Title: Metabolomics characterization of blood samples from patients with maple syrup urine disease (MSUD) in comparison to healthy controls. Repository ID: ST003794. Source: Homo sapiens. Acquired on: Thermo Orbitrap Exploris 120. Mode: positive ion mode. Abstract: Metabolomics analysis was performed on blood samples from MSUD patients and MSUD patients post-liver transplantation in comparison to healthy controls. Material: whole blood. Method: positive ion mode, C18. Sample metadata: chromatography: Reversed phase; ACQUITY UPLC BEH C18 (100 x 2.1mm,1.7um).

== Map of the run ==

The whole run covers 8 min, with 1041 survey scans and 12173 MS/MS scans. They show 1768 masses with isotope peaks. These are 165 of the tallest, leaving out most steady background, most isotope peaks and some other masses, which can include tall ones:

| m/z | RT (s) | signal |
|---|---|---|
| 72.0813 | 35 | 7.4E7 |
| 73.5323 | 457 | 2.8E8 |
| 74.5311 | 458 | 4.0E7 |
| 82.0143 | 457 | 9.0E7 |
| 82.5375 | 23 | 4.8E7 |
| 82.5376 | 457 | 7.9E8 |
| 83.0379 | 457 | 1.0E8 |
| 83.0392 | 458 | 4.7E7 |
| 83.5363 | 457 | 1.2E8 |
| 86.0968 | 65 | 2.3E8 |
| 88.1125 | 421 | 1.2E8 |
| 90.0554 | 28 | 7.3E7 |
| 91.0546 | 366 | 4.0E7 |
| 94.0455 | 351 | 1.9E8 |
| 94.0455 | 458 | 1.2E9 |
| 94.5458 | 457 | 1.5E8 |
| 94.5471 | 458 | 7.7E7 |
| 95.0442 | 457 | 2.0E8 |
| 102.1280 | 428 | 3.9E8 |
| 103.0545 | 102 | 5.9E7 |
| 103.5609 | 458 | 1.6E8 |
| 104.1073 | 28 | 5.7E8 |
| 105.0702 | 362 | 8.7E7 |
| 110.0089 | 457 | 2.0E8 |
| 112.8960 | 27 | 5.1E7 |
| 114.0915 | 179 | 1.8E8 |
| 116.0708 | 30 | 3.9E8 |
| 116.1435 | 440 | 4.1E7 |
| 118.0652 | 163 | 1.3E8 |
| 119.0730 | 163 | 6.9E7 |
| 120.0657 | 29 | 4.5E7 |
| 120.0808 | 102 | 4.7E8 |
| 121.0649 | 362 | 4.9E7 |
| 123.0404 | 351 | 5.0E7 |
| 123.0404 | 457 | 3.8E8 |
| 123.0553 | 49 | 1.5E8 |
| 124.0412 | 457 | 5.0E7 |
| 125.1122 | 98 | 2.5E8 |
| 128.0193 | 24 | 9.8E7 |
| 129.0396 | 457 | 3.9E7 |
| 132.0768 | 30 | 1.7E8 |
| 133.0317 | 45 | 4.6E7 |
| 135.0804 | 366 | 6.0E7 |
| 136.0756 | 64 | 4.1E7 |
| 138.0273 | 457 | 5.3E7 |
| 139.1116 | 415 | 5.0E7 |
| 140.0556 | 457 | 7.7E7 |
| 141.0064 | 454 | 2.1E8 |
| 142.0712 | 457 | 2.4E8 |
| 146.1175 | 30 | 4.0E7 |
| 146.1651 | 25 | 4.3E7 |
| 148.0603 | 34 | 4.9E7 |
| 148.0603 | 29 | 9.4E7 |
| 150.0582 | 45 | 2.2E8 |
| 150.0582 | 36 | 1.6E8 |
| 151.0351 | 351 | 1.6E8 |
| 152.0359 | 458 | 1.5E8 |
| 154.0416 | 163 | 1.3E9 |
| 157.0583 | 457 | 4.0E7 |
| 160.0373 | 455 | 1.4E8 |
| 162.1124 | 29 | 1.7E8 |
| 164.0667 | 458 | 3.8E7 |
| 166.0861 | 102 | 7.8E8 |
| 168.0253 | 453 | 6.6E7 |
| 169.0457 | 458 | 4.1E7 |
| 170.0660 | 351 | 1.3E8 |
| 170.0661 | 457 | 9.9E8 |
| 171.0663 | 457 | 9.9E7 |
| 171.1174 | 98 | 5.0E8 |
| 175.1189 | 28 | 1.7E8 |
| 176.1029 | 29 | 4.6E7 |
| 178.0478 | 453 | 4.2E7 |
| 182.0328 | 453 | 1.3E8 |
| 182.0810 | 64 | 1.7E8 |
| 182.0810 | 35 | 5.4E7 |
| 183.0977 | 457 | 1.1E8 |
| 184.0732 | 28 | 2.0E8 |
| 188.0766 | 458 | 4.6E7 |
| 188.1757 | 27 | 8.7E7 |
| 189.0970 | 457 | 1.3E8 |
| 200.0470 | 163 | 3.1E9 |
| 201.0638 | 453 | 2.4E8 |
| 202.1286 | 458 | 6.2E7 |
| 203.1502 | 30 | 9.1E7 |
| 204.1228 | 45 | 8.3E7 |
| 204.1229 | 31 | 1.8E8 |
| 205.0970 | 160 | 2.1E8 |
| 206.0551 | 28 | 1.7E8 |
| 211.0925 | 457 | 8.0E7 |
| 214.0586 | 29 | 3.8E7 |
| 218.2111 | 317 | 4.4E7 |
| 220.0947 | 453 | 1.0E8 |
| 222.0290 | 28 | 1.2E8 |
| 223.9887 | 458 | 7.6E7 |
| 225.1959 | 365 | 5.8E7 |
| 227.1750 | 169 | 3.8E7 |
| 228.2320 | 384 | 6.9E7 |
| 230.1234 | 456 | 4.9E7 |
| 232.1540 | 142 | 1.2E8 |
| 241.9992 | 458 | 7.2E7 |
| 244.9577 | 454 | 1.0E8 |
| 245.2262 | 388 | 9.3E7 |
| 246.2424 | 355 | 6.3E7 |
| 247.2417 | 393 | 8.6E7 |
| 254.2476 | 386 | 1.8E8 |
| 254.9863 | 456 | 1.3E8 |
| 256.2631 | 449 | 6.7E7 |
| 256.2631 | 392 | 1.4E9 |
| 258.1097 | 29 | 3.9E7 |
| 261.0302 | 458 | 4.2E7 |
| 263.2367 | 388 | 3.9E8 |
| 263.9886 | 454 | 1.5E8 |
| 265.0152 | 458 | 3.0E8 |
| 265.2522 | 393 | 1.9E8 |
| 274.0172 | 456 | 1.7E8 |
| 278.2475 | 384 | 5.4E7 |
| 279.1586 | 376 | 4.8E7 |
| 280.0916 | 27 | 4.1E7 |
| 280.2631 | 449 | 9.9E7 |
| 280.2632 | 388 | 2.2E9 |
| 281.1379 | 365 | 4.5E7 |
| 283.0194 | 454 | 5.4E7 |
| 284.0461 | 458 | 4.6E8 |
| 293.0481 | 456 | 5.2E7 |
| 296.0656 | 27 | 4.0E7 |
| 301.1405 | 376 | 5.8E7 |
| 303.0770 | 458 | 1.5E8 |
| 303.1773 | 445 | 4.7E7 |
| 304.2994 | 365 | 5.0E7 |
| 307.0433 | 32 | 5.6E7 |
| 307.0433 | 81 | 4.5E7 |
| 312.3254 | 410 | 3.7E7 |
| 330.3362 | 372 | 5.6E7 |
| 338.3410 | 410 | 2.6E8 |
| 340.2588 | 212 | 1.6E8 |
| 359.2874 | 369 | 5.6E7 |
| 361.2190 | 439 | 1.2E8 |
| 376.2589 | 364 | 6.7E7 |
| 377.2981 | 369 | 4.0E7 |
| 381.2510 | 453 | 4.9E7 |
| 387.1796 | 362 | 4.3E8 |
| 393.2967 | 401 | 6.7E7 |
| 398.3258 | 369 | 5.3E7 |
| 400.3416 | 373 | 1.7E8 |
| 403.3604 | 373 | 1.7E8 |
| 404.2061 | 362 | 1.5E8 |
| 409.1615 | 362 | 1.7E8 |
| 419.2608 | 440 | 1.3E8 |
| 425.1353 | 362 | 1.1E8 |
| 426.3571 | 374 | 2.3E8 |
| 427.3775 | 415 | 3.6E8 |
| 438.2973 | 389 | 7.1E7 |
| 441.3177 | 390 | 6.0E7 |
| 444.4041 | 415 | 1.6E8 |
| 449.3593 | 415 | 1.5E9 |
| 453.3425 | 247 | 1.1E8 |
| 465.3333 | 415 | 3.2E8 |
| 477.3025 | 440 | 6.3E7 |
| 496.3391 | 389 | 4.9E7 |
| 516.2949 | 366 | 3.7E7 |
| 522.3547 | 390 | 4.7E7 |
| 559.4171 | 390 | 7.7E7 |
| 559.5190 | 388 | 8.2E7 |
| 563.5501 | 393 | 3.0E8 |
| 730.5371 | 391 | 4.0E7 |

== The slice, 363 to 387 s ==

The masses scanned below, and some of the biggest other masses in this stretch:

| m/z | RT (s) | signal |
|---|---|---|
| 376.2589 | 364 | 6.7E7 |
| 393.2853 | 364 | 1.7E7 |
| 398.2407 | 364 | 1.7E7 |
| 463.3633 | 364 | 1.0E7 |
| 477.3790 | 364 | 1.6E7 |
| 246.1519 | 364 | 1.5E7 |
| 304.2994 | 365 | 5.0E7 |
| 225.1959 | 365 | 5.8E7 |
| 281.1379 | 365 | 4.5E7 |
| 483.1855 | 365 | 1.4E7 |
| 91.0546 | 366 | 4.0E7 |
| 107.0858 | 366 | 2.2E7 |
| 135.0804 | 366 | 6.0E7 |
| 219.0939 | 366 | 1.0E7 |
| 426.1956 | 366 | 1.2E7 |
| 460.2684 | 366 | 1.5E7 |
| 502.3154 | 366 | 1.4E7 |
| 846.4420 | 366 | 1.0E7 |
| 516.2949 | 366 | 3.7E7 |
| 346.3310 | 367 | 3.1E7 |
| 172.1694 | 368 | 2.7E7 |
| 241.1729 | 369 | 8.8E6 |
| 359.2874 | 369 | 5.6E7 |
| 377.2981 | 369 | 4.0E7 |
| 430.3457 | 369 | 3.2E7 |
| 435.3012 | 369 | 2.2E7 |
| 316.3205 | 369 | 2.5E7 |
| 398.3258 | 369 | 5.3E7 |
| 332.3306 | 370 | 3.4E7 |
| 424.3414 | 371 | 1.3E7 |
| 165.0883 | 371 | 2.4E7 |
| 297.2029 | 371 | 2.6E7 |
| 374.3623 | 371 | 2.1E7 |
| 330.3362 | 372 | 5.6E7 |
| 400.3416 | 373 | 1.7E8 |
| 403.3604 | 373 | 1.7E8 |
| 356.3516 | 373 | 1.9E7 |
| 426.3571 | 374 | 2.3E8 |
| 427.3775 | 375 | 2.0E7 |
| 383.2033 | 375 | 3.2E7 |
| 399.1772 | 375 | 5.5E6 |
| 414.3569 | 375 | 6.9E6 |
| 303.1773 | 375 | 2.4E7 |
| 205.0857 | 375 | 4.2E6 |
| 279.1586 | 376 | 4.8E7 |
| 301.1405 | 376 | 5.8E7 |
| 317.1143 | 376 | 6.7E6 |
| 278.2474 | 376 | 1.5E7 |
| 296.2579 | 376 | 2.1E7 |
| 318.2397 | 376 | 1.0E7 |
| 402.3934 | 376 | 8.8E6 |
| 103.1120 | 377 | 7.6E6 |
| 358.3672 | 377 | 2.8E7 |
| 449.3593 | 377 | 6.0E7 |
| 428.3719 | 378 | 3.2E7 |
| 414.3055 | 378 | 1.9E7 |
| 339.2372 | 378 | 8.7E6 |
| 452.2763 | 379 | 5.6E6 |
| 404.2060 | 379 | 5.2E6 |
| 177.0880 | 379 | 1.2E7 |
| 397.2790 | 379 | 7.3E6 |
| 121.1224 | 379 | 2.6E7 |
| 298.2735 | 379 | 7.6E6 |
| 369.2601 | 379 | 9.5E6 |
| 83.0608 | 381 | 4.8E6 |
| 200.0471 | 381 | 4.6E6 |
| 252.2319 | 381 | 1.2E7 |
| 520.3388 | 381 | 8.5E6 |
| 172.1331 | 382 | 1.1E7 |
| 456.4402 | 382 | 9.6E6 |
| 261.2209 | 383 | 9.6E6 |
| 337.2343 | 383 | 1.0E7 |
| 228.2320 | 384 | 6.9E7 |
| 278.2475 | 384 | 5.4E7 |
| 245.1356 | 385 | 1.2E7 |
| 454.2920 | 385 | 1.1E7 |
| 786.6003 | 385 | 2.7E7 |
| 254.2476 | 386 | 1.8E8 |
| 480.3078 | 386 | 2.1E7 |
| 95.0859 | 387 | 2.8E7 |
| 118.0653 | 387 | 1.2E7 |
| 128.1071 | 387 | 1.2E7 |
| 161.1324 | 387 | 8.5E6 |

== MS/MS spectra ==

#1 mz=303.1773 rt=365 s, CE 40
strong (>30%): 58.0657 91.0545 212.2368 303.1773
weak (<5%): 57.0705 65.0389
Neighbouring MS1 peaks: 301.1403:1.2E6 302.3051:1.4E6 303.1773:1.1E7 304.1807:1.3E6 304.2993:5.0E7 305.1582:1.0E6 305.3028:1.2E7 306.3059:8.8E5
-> Low-mass fragments fit 91.0545 C7H7+, 58.0657 C3H8N+.

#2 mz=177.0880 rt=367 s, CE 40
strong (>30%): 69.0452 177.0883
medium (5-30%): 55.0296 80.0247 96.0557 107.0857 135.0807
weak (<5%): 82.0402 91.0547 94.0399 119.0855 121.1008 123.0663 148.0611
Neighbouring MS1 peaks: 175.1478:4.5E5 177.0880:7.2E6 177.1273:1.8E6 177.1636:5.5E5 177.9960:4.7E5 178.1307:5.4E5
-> Ion C7H9N6+, likely [M+H]+ of C7H8N6; structure open.
Peak formulas, by exact mass: 55.0296 C2H3N2+; 69.0452 C3H5N2+; 80.0247 C3H2N3+ loss of C4H7N3; 82.0402 C3H4N3+ loss of C4H5N3; 94.0399 C4H4N3+ loss of C3H5N3; 96.0557 C4H6N3+ loss of C3H3N3; 123.0663 C5H7N4+ loss of C2H2N2; 148.0611 C6H6N5+ loss of CH3N; 177.0883 precursor

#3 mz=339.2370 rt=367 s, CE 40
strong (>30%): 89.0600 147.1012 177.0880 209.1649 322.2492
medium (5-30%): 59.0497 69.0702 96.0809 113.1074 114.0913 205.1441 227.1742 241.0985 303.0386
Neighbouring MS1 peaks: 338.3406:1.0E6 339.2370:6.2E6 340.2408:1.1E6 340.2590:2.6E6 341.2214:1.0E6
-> The ion is C16H35O7+. Another ion of the same compound would help confirm this. Much of the strong signal is not assigned to this ion.

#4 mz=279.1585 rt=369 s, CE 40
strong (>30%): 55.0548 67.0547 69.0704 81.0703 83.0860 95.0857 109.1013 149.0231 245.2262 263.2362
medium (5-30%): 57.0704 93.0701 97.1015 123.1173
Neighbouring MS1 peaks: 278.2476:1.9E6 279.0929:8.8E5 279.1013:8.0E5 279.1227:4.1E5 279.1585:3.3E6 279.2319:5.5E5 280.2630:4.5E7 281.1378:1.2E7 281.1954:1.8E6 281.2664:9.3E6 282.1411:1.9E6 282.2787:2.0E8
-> Ion C16H23O4+, likely [M+H]+ of C16H22O4; structure open. Likely class: Benzene and substituted derivatives.
Peak formulas, by exact mass: 55.0548 C4H7+; 57.0704 C4H9+; 67.0547 C5H7+; 69.0704 C5H9+; 81.0703 C6H9+; 83.0860 C6H11+; 93.0701 C7H9+; 95.0857 C7H11+; 97.1015 C7H13+; 109.1013 C8H13+; 123.1173 C9H15+; 149.0231 C8H5O3+

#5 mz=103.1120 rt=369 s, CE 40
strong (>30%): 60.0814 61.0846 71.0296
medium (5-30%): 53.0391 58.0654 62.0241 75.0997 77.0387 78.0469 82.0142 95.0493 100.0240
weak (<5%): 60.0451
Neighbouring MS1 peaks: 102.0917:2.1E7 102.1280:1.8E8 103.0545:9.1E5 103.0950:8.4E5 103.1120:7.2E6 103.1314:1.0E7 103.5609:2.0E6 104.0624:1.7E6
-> Ion formula probably C6H15O+. Another ion of the same compound would help confirm this. The spectrum may be mixed.

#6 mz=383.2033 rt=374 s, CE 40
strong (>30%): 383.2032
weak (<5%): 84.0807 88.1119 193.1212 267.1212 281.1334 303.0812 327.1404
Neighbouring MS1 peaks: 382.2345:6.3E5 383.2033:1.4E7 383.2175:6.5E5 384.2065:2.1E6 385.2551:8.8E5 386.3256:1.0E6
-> Low-mass fragments fit 88.1119 C5H14N+, 84.0807 C5H10N+.

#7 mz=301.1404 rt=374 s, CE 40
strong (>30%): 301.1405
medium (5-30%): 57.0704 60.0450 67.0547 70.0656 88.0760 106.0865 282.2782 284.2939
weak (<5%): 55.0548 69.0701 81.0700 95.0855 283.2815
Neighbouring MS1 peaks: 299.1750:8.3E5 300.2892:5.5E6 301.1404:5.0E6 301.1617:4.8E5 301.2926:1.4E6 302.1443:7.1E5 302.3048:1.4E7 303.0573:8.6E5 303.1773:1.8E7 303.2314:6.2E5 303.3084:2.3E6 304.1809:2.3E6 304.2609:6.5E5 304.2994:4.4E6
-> Elutes with scan 4, and together they fit one molecule, C16H22O4, as [M+H]+ there and [M+Na]+ here. From this scan alone: Low-mass fragments fit 106.0865 C4H12NO2+, 95.0855 C7H11+, 88.0760 C4H10NO+, 81.0700 C6H9+, 70.0656 C4H8N+, 69.0701 C5H9+, 67.0547 C5H7+, 60.0450 C2H6NO+, 57.0704 C4H9+, 55.0548 C4H7+.

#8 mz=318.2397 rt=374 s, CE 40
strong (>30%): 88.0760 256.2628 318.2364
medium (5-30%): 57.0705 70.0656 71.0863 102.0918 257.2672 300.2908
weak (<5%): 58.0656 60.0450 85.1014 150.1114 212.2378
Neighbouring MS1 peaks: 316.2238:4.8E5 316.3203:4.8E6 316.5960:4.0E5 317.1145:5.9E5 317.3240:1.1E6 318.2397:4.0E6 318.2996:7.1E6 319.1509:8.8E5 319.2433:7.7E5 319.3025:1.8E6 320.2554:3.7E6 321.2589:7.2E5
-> The ion is C18H33NNaO2+. Another ion of the same compound would help confirm this. The spectrum may be mixed.

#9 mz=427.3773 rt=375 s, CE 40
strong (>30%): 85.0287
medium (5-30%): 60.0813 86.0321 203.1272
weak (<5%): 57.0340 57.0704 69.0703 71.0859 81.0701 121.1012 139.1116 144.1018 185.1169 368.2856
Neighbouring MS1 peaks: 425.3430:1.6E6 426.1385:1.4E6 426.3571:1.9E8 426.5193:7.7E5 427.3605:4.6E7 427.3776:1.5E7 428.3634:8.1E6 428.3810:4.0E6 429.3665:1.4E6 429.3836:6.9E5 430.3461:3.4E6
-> Ion formula probably C26H51O4+. The call may need more than this one scan. The spectrum may be mixed.
Peak formulas, by exact mass: 57.0704 C4H9+; 69.0703 C5H9+; 71.0859 C5H11+; 85.0287 C4H5O2+; 121.1012 C9H13+; 139.1116 C9H15O+; 185.1169 C10H17O3+; 203.1272 C10H19O4+
Chance of each structure for C26H50O4 [M+H]+: bis (2ethylhexyl) sebacate, CCCCC(CC)COC(=O)CCCCCCCCC(=O)OCC(CC)CCCC, p=0.21; Dioctyl sebacate, CCCCCCCCOC(=O)CCCCCCCCC(=O)OCCCCCCCC, p=0.13; bis(6-methylheptyl) decanedioate, CC(C)CCCCCOC(=O)CCCCCCCCC(=O)OCCCCCC(C)C, p=0.04; bis(2-ethylhexyl) 2-ethyloctanedioate, CCCCC(CC)COC(=O)CCCCCC(CC)C(=O)OCC(CC)CCCC, p=0.03; something else, p=0.59

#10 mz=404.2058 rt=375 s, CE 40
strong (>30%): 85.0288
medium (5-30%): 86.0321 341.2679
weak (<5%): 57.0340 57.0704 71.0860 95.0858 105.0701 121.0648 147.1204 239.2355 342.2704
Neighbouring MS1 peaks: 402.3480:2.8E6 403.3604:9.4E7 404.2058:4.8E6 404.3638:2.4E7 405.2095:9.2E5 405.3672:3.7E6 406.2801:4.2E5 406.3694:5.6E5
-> Ion formula probably C22H30NO6+. The spectrum may be mixed.
Peak formulas, by exact mass: 85.0288 C4H5O2+

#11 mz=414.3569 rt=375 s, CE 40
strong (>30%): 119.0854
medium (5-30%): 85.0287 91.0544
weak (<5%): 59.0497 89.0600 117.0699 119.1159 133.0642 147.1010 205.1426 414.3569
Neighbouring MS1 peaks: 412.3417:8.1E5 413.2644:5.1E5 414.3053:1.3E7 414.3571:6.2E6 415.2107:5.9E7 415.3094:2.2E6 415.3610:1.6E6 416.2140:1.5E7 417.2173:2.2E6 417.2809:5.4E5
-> Ion formula probably C24H48NO4+. The spectrum may be mixed.
Peak formulas, by exact mass: 85.0287 C4H5O2+; 91.0544 C7H7+; 119.0854 C9H11+; 414.3569 precursor

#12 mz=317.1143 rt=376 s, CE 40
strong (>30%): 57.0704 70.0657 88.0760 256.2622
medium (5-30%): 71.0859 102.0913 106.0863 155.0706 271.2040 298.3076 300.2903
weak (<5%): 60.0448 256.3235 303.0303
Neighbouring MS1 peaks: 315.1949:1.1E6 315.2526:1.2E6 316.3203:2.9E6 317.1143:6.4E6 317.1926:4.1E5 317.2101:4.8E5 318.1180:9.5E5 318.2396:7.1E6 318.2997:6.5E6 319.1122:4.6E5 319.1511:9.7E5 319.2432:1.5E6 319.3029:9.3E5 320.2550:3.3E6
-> Comes out with scan 4, and the two masses fit one molecule, C16H22O4, as [M+H]+ there and [M+K]+ here. Going by this scan only: Low-mass fragments fit 155.0706 C8H11O3+, 106.0863 C4H12NO2+, 102.0913 C5H12NO+, 88.0760 C4H10NO+, 71.0859 C5H11+, 70.0657 C4H8N+, 57.0704 C4H9+.

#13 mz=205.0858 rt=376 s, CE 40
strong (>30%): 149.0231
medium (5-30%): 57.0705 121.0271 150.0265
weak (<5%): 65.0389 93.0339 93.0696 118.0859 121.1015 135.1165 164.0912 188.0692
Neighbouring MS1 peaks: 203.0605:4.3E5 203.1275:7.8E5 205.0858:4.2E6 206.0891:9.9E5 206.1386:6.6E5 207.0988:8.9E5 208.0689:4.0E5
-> [M+H-H2O]+ of C12H14O4, probably Monobutyl phthalate, CCCCOC(=O)c1ccccc1C(=O)O.
Peak formulas, by exact mass: 57.0705 C4H9+ (piece *CCCC); 149.0231 C8H5O3+ (piece *C(=O)c1ccccc1C(=O)O)
Chance of each structure for C12H14O4 [M+H-H2O]+: Monobutyl phthalate, CCCCOC(=O)c1ccccc1C(=O)O, p=0.81; something else, p=0.19

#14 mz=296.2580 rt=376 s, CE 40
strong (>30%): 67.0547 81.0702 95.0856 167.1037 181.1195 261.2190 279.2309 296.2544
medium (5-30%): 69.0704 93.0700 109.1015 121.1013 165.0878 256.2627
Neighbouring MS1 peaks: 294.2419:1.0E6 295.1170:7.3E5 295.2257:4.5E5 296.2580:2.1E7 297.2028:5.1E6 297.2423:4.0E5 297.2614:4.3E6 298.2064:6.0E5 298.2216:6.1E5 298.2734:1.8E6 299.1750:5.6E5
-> The ion is C18H34NO2+.
Peak formulas, by exact mass: 67.0547 C5H7+; 69.0704 C5H9+; 81.0702 C6H9+; 93.0700 C7H9+; 95.0856 C7H11+; 109.1015 C8H13+; 121.1013 C9H13+

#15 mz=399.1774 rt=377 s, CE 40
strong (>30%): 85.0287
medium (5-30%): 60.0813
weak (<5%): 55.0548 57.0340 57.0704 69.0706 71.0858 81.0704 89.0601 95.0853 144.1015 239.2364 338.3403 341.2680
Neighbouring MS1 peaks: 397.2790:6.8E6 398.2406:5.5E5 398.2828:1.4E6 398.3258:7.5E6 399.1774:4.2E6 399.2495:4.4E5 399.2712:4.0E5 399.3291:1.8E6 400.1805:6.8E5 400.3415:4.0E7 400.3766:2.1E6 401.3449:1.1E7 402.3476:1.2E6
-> [M+K]+ of C18H32O7, probably Tributyl citrate, CCCCOC(=O)CC(O)(CC(=O)OCCCC)C(=O)OCCCC. Likely class: Carboxylic acids and derivatives. Another ion of the same compound would help confirm this.
Peak formulas, by exact mass: 85.0287 C4H5O2+

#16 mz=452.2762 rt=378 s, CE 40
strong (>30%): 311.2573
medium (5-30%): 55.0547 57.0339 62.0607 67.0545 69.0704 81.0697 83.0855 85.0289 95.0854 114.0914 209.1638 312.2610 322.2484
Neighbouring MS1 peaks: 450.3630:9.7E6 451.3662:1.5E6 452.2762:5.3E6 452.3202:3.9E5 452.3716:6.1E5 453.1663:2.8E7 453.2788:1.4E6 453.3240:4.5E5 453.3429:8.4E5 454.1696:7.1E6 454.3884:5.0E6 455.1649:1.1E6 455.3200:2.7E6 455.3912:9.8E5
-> Lipid: LPE 16:1 (C21H42NO7P, [M+H]+).
Peak formulas, by exact mass: 55.0547 C4H7+; 57.0339 C3H5O+; 62.0607 C2H8NO+; 67.0545 C5H7+; 69.0704 C5H9+; 81.0697 C6H9+; 83.0855 C6H11+; 85.0289 C4H5O2+; 95.0854 C7H11+; 114.0914 C6H12NO+

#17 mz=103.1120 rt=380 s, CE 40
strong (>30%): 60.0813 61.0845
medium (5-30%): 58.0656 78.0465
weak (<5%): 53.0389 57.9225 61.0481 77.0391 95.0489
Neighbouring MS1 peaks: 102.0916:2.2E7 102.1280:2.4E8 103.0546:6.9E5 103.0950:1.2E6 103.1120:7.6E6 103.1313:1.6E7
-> Low-mass fragments fit 60.0813 C3H10N+, 58.0656 C3H8N+. The spectrum may be mixed.

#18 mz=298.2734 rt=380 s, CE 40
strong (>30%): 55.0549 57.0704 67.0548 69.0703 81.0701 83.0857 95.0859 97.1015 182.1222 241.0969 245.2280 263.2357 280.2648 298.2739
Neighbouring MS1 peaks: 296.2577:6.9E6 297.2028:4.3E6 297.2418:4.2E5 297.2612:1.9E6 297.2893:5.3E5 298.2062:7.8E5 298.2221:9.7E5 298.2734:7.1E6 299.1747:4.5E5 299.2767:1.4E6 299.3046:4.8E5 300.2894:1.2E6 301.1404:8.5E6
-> The ion is C18H36NO2+.
Peak formulas, by exact mass: 55.0549 C4H7+; 57.0704 C4H9+; 67.0548 C5H7+; 69.0703 C5H9+; 81.0701 C6H9+; 83.0857 C6H11+; 95.0859 C7H11+; 97.1015 C7H13+; 280.2648 C18H34NO+ loss of H2O; 298.2739 precursor

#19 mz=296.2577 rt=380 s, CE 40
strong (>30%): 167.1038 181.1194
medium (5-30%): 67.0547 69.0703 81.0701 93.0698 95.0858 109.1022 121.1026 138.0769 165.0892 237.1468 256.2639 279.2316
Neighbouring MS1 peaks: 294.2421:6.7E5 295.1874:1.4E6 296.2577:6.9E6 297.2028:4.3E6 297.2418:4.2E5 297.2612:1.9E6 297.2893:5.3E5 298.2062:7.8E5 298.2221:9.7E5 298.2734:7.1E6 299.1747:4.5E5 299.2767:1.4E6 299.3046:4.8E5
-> The ion is C18H34NO2+. A better scan would help confirm this. Much of the strong signal is not assigned to this ion.

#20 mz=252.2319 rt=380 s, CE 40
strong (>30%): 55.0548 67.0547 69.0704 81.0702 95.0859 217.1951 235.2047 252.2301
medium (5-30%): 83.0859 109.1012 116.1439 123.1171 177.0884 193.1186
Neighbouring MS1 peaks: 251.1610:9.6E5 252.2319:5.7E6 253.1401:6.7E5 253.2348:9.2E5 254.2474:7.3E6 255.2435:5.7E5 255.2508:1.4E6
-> Mass differences fit H2O + NH3 to 217.1951. Low-mass fragments fit 123.1171 C9H15+, 116.1439 C7H18N+, 109.1012 C8H13+, 95.0859 C7H11+, 83.0859 C6H11+, 81.0702 C6H9+, 69.0704 C5H9+, 67.0547 C5H7+, 55.0548 C4H7+.

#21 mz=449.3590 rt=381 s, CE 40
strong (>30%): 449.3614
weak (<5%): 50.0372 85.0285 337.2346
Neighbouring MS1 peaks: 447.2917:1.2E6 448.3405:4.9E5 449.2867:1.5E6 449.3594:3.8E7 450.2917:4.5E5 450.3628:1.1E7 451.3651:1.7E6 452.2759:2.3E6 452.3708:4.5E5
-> Ion C26H50NaO4+, likely [M+Na]+ of C26H50O4; structure open. A better scan would help confirm this.
Peak formulas, by exact mass: 85.0285 C4H5O2+; 337.2346 C18H34NaO4+; 449.3614 precursor
Chance of each structure for C26H50O4 [M+Na]+: bis (2ethylhexyl) sebacate, CCCCC(CC)COC(=O)CCCCCCCCC(=O)OCC(CC)CCCC, p=0.12; Dioctyl sebacate, CCCCCCCCOC(=O)CCCCCCCCC(=O)OCCCCCCCC, p=0.08; bis(6-methylheptyl) decanedioate, CC(C)CCCCCOC(=O)CCCCCCCCC(=O)OCCCCCC(C)C, p=0.05; something else, p=0.75

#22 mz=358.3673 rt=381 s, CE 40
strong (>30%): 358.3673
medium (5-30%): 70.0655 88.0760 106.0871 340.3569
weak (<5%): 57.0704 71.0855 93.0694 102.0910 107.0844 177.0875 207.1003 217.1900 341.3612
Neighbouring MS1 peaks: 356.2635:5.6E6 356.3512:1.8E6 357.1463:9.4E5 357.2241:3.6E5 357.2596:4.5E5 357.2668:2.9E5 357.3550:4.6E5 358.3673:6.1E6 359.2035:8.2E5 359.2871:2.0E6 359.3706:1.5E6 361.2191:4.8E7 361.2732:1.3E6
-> The ion is C22H48NO2+.
Peak formulas, by exact mass: 57.0704 C4H9+; 71.0855 C5H11+; 93.0694 C7H9+; 340.3569 C22H46NO+ loss of H2O; 358.3673 precursor

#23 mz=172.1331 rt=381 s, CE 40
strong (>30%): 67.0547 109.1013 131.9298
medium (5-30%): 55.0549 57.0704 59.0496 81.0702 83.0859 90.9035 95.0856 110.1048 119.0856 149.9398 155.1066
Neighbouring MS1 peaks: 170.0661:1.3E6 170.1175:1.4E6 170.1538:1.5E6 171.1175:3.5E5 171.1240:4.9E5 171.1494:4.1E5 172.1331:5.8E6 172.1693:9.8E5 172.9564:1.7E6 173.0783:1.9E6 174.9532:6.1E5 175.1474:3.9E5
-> The ion is C9H18NO2+.
Peak formulas, by exact mass: 55.0549 C4H7+; 57.0704 C4H9+; 59.0496 C3H7O+; 67.0547 C5H7+; 81.0702 C6H9+ loss of C3H9NO2; 83.0859 C6H11+ loss of C3H7NO2; 95.0856 C7H11+ loss of C2H7NO2; 109.1013 C8H13+ loss of CH5NO2; 119.0856 C9H11+ loss of 2 H2O + NH3; 155.1066 C9H15O2+ loss of NH3

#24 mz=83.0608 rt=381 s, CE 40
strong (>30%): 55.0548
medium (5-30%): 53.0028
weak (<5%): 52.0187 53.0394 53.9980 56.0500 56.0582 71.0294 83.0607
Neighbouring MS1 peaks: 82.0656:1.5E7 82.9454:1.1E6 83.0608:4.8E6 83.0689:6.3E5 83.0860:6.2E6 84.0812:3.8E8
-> The ion is C4H7N2+. The spectrum may be mixed.

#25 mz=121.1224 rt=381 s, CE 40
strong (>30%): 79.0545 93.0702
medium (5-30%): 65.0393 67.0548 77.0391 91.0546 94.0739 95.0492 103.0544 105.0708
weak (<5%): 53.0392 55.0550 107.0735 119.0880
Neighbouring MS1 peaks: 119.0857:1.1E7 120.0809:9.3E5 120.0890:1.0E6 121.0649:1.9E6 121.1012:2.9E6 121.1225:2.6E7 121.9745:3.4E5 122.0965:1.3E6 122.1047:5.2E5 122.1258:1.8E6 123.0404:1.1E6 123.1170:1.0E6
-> Unknown.

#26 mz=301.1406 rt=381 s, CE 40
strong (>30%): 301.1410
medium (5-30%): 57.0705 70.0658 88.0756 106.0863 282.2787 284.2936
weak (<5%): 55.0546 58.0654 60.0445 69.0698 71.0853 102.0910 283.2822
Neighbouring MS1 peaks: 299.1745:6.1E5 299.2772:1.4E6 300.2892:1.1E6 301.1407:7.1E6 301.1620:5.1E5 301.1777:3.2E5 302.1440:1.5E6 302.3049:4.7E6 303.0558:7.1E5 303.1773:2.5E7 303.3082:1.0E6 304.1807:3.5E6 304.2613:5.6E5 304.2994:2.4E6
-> This mass peaks at the same time as that of scan 4, and together they fit one molecule, C16H22O4, as [M+H]+ there and [M+Na]+ here. Without that clue: Low-mass fragments fit 106.0863 C4H12NO2+, 88.0756 C4H10NO+, 71.0853 C5H11+, 70.0658 C4H8N+, 69.0698 C5H9+, 60.0445 C2H6NO+, 58.0654 C3H8N+, 55.0546 C4H7+.

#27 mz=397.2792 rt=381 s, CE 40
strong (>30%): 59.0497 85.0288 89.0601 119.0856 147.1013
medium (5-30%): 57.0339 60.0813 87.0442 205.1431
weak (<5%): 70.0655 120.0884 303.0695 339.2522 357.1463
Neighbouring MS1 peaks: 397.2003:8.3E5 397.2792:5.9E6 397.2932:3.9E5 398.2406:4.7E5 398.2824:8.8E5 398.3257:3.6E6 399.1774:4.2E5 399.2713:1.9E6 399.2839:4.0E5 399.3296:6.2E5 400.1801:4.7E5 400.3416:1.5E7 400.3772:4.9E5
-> Ion formula probably C19H41O8+.
Peak formulas, by exact mass: 57.0339 C3H5O+; 59.0497 C3H7O+; 85.0288 C4H5O2+; 87.0442 C4H7O2+; 89.0601 C4H9O2+; 119.0856 C9H11+; 147.1013 C7H15O3+; 205.1431 C10H21O4+
Chance of each structure for C19H40O8 [M+H]+: CC(CO)OCC(C)OCC(C)OCC(C)OCC(C)OCCOCCO (in silico), p=0.07; COCC(O)COC(C)COC(C)COC(C)COC(C)COC(C)CO, p=0.05; something else, p=0.88

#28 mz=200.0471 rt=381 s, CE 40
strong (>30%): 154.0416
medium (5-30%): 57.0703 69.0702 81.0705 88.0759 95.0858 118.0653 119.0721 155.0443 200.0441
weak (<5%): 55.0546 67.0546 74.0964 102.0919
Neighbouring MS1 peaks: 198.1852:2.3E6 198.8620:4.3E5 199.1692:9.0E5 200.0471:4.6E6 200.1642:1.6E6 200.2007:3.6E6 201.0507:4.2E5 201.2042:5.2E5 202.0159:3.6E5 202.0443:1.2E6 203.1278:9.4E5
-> Likely Fenclonine, NC(Cc1ccc(Cl)cc1)C(=O)O or a close isomer (C9H10ClNO2, [M+H]+). The spectrum may be mixed.
Peak formulas, by exact mass: 57.0703 C4H9+; 69.0702 C5H9+; 81.0705 C6H9+; 95.0858 C7H11+; 118.0653 C8H8N+ loss of CH3ClO2; 154.0416 C8H9ClN+ loss of CH2O2
Chance of each structure for C9H10ClNO2 [M+H]+: Fenclonine, NC(Cc1ccc(Cl)cc1)C(=O)O, p=0.44; something else, p=0.56

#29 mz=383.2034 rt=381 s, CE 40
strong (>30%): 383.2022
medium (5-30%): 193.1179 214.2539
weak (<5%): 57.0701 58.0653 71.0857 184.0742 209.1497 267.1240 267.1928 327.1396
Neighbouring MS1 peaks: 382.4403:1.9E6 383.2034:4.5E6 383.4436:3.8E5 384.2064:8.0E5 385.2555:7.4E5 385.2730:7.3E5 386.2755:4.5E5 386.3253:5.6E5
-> Comes out with scan 15, and the two masses fit one molecule, C18H32O7, as [M+K]+ there and [M+Na]+ here. Going by this scan only: Low-mass fragments fit 71.0857 C5H11+, 58.0653 C3H8N+, 57.0701 C4H9+.

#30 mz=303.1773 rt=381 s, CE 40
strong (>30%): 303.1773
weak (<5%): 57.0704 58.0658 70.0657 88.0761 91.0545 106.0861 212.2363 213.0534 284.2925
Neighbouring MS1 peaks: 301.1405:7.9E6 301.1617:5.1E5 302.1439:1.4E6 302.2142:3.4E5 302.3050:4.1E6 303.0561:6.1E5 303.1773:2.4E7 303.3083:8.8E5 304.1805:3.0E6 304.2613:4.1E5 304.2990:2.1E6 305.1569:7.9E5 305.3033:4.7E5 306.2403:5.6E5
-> Low-mass fragments fit 106.0861 C4H12NO2+, 91.0545 C7H7+, 88.0761 C4H10NO+, 70.0657 C4H8N+, 57.0704 C4H9+.

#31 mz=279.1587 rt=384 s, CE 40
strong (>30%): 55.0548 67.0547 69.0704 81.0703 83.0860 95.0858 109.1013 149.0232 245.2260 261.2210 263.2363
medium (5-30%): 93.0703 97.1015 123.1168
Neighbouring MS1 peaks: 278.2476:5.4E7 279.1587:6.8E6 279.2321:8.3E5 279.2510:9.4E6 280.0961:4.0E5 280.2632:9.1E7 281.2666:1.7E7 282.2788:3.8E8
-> Ion C16H23O4+, likely [M+H]+ of C16H22O4; structure open.
Peak formulas, by exact mass: 55.0548 C4H7+; 67.0547 C5H7+; 69.0704 C5H9+; 81.0703 C6H9+; 83.0860 C6H11+; 93.0703 C7H9+; 95.0858 C7H11+; 97.1015 C7H13+; 109.1013 C8H13+; 123.1168 C9H15+; 149.0232 C8H5O3+

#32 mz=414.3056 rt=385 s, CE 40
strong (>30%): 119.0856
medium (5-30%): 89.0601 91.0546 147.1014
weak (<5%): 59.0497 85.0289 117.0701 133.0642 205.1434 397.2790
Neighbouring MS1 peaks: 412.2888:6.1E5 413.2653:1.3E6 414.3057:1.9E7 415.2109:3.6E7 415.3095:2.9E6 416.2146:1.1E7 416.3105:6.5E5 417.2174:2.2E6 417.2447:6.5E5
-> The ion is C19H44NO8+. Another ion of the same compound would help confirm this.
Peak formulas, by exact mass: 89.0601 C4H9O2+; 91.0546 C7H7+; 119.0856 C9H11+; 147.1014 C7H15O3+

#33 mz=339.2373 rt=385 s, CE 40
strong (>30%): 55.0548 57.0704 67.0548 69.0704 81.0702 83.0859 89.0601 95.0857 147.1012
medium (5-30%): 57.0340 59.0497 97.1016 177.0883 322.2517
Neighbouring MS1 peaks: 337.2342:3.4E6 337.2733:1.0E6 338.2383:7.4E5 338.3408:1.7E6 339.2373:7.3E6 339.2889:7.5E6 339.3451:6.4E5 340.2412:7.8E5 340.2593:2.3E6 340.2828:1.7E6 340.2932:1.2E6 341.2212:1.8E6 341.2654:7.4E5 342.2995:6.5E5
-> Ion C16H35O7+, likely [M+H]+ of C16H34O7; structure open.
Peak formulas, by exact mass: 55.0548 C4H7+; 57.0340 C3H5O+; 57.0704 C4H9+; 59.0497 C3H7O+; 67.0548 C5H7+; 69.0704 C5H9+; 81.0702 C6H9+; 83.0859 C6H11+; 89.0601 C4H9O2+; 95.0857 C7H11+; 97.1016 C7H13+; 147.1012 C7H15O3+
Chance of each structure for C16H34O7 [M+H]+: CC(O)COC(C)COC(C)COC(C)COCCOCCO, p=0.09; CC(CO)OCC(C)OCC(C)OCC(C)OCCOCCO (in silico), p=0.03; something else, p=0.88

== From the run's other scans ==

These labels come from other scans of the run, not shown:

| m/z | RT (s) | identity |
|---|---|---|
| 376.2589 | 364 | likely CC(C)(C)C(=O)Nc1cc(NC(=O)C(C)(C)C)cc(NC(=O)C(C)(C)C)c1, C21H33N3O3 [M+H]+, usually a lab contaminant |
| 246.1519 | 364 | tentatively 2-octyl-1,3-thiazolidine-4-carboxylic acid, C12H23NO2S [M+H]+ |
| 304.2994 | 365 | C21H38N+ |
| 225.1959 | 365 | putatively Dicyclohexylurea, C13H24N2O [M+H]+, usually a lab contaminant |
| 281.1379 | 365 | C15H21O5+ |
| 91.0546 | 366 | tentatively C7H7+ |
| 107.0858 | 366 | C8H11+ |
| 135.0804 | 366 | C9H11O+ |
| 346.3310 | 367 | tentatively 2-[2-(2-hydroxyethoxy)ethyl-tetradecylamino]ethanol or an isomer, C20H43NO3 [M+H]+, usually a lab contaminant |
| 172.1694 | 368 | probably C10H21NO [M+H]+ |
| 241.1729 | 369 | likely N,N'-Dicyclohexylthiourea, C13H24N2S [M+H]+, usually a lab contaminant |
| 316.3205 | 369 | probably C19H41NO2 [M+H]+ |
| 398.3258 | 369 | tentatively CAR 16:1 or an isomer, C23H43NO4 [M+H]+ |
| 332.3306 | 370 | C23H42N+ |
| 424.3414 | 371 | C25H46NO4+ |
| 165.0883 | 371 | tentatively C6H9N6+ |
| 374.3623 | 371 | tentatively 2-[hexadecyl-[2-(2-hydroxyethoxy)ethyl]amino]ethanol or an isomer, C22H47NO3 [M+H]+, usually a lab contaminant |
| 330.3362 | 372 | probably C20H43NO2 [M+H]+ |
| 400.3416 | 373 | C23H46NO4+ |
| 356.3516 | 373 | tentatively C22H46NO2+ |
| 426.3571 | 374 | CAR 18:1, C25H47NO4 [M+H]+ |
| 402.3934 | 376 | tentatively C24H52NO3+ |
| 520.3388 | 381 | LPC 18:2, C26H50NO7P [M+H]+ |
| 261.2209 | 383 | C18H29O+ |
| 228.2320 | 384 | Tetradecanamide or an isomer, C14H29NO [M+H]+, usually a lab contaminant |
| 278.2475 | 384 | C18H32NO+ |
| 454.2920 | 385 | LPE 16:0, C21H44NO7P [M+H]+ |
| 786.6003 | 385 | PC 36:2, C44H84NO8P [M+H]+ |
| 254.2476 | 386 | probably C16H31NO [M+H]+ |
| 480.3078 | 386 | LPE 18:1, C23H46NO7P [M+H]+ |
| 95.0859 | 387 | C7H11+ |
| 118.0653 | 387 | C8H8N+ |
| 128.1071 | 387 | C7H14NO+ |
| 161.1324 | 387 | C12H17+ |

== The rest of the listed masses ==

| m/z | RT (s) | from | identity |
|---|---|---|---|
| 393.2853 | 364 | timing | probably [M+NH4]+ of the molecule that gives 376.2589 (C21H33N3O3), usually a lab contaminant |
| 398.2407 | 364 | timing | probably [M+Na]+ of the molecule that gives 376.2589 (C21H33N3O3), usually a lab contaminant |
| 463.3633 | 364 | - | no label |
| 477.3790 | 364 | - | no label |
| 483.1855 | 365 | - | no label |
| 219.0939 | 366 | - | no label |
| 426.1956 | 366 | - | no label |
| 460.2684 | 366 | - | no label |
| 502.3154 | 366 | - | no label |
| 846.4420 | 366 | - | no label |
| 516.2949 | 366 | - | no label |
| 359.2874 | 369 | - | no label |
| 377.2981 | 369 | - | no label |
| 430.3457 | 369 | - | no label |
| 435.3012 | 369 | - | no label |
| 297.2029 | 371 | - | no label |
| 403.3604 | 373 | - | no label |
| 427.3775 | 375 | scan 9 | tentatively C26H51O4+ (the spectrum may be mixed) |
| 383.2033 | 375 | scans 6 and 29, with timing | probably [M+Na]+ of the molecule that gives 399.1772 (likely Tributyl citrate), usually a lab contaminant |
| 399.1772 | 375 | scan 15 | likely Tributyl citrate, C18H32O7 [M+K]+, usually a lab contaminant |
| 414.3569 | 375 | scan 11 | tentatively C24H48NO4+ (the spectrum may be mixed) |
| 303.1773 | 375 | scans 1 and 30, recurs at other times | no label (perhaps background, or a peak's tail) |
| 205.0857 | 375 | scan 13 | likely Monobutyl phthalate, C12H14O4 [M+H-H2O]+, usually a lab contaminant |
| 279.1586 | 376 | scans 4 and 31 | probably C16H22O4 [M+H]+ |
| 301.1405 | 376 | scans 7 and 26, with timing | probably [M+Na]+ of the molecule that gives 279.1586 (C16H22O4) |
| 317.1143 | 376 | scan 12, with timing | probably [M+K]+ of the molecule that gives 279.1586 (C16H22O4) |
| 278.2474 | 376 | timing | probably [M+H-H2O]+ of the molecule that gives 296.2579 (C18H33NO2) |
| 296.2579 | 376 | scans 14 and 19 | C18H34NO2+, which with 318.2397 and 278.2474 fits [M+H]+ of C18H33NO2 |
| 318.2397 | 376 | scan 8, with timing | probably [M+Na]+ of the molecule that gives 296.2579 (C18H33NO2) |
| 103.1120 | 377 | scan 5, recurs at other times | tentatively C6H15O+ (the spectrum may be mixed) (perhaps background, or a peak's tail) |
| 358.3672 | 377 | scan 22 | C22H48NO2+ |
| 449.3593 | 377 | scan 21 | probably C26H50O4 [M+Na]+ |
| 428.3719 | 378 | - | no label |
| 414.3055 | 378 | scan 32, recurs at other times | probably C19H44NO8+ (perhaps background, or a peak's tail) |
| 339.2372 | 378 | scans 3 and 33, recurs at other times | probably C16H34O7 [M+H]+ (perhaps background, or a peak's tail) |
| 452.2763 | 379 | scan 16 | LPE 16:1, C21H42NO7P [M+H]+ |
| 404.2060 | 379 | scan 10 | tentatively C22H30NO6+ (the spectrum may be mixed) |
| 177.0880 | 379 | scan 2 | probably C7H8N6 [M+H]+ |
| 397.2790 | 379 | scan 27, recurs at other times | tentatively C19H41O8+ (perhaps background, or a peak's tail) |
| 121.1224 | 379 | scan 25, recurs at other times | no label (perhaps background, or a peak's tail) |
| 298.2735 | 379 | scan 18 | C18H36NO2+ |
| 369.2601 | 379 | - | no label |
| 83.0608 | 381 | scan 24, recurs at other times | probably C4H7N2+ (the spectrum may be mixed) (perhaps background, or a peak's tail) |
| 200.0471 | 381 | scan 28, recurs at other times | likely Fenclonine or an isomer, C9H10ClNO2 [M+H]+ (the spectrum may be mixed), often an added standard (perhaps background, or a peak's tail) |
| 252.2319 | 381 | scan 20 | no label |
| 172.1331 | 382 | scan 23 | C9H18NO2+ |
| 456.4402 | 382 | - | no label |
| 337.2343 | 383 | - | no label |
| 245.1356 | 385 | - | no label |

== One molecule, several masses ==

- At 364 s, 3 masses probably come from one molecule, likely CC(C)(C)C(=O)Nc1cc(NC(=O)C(C)(C)C)cc(NC(=O)C(C)(C)C)c1 (C21H33N3O3), usually a lab contaminant: 376.2589 [M+H]+, 398.2407 [M+Na]+ and 393.2853 [M+NH4]+.
- At 375 s, 2 masses probably come from one molecule, likely Tributyl citrate (C18H32O7), usually a lab contaminant: 399.1772 [M+K]+ and 383.2033 [M+Na]+.
- At 376 s, 3 masses probably come from one molecule, C16H22O4: 279.1586 [M+H]+, 301.1405 [M+Na]+ and 317.1143 [M+K]+.
- At 376 s, 3 masses probably come from one molecule, C18H33NO2: 296.2579 [M+H]+, 318.2397 [M+Na]+ and 278.2474 [M+H-H2O]+.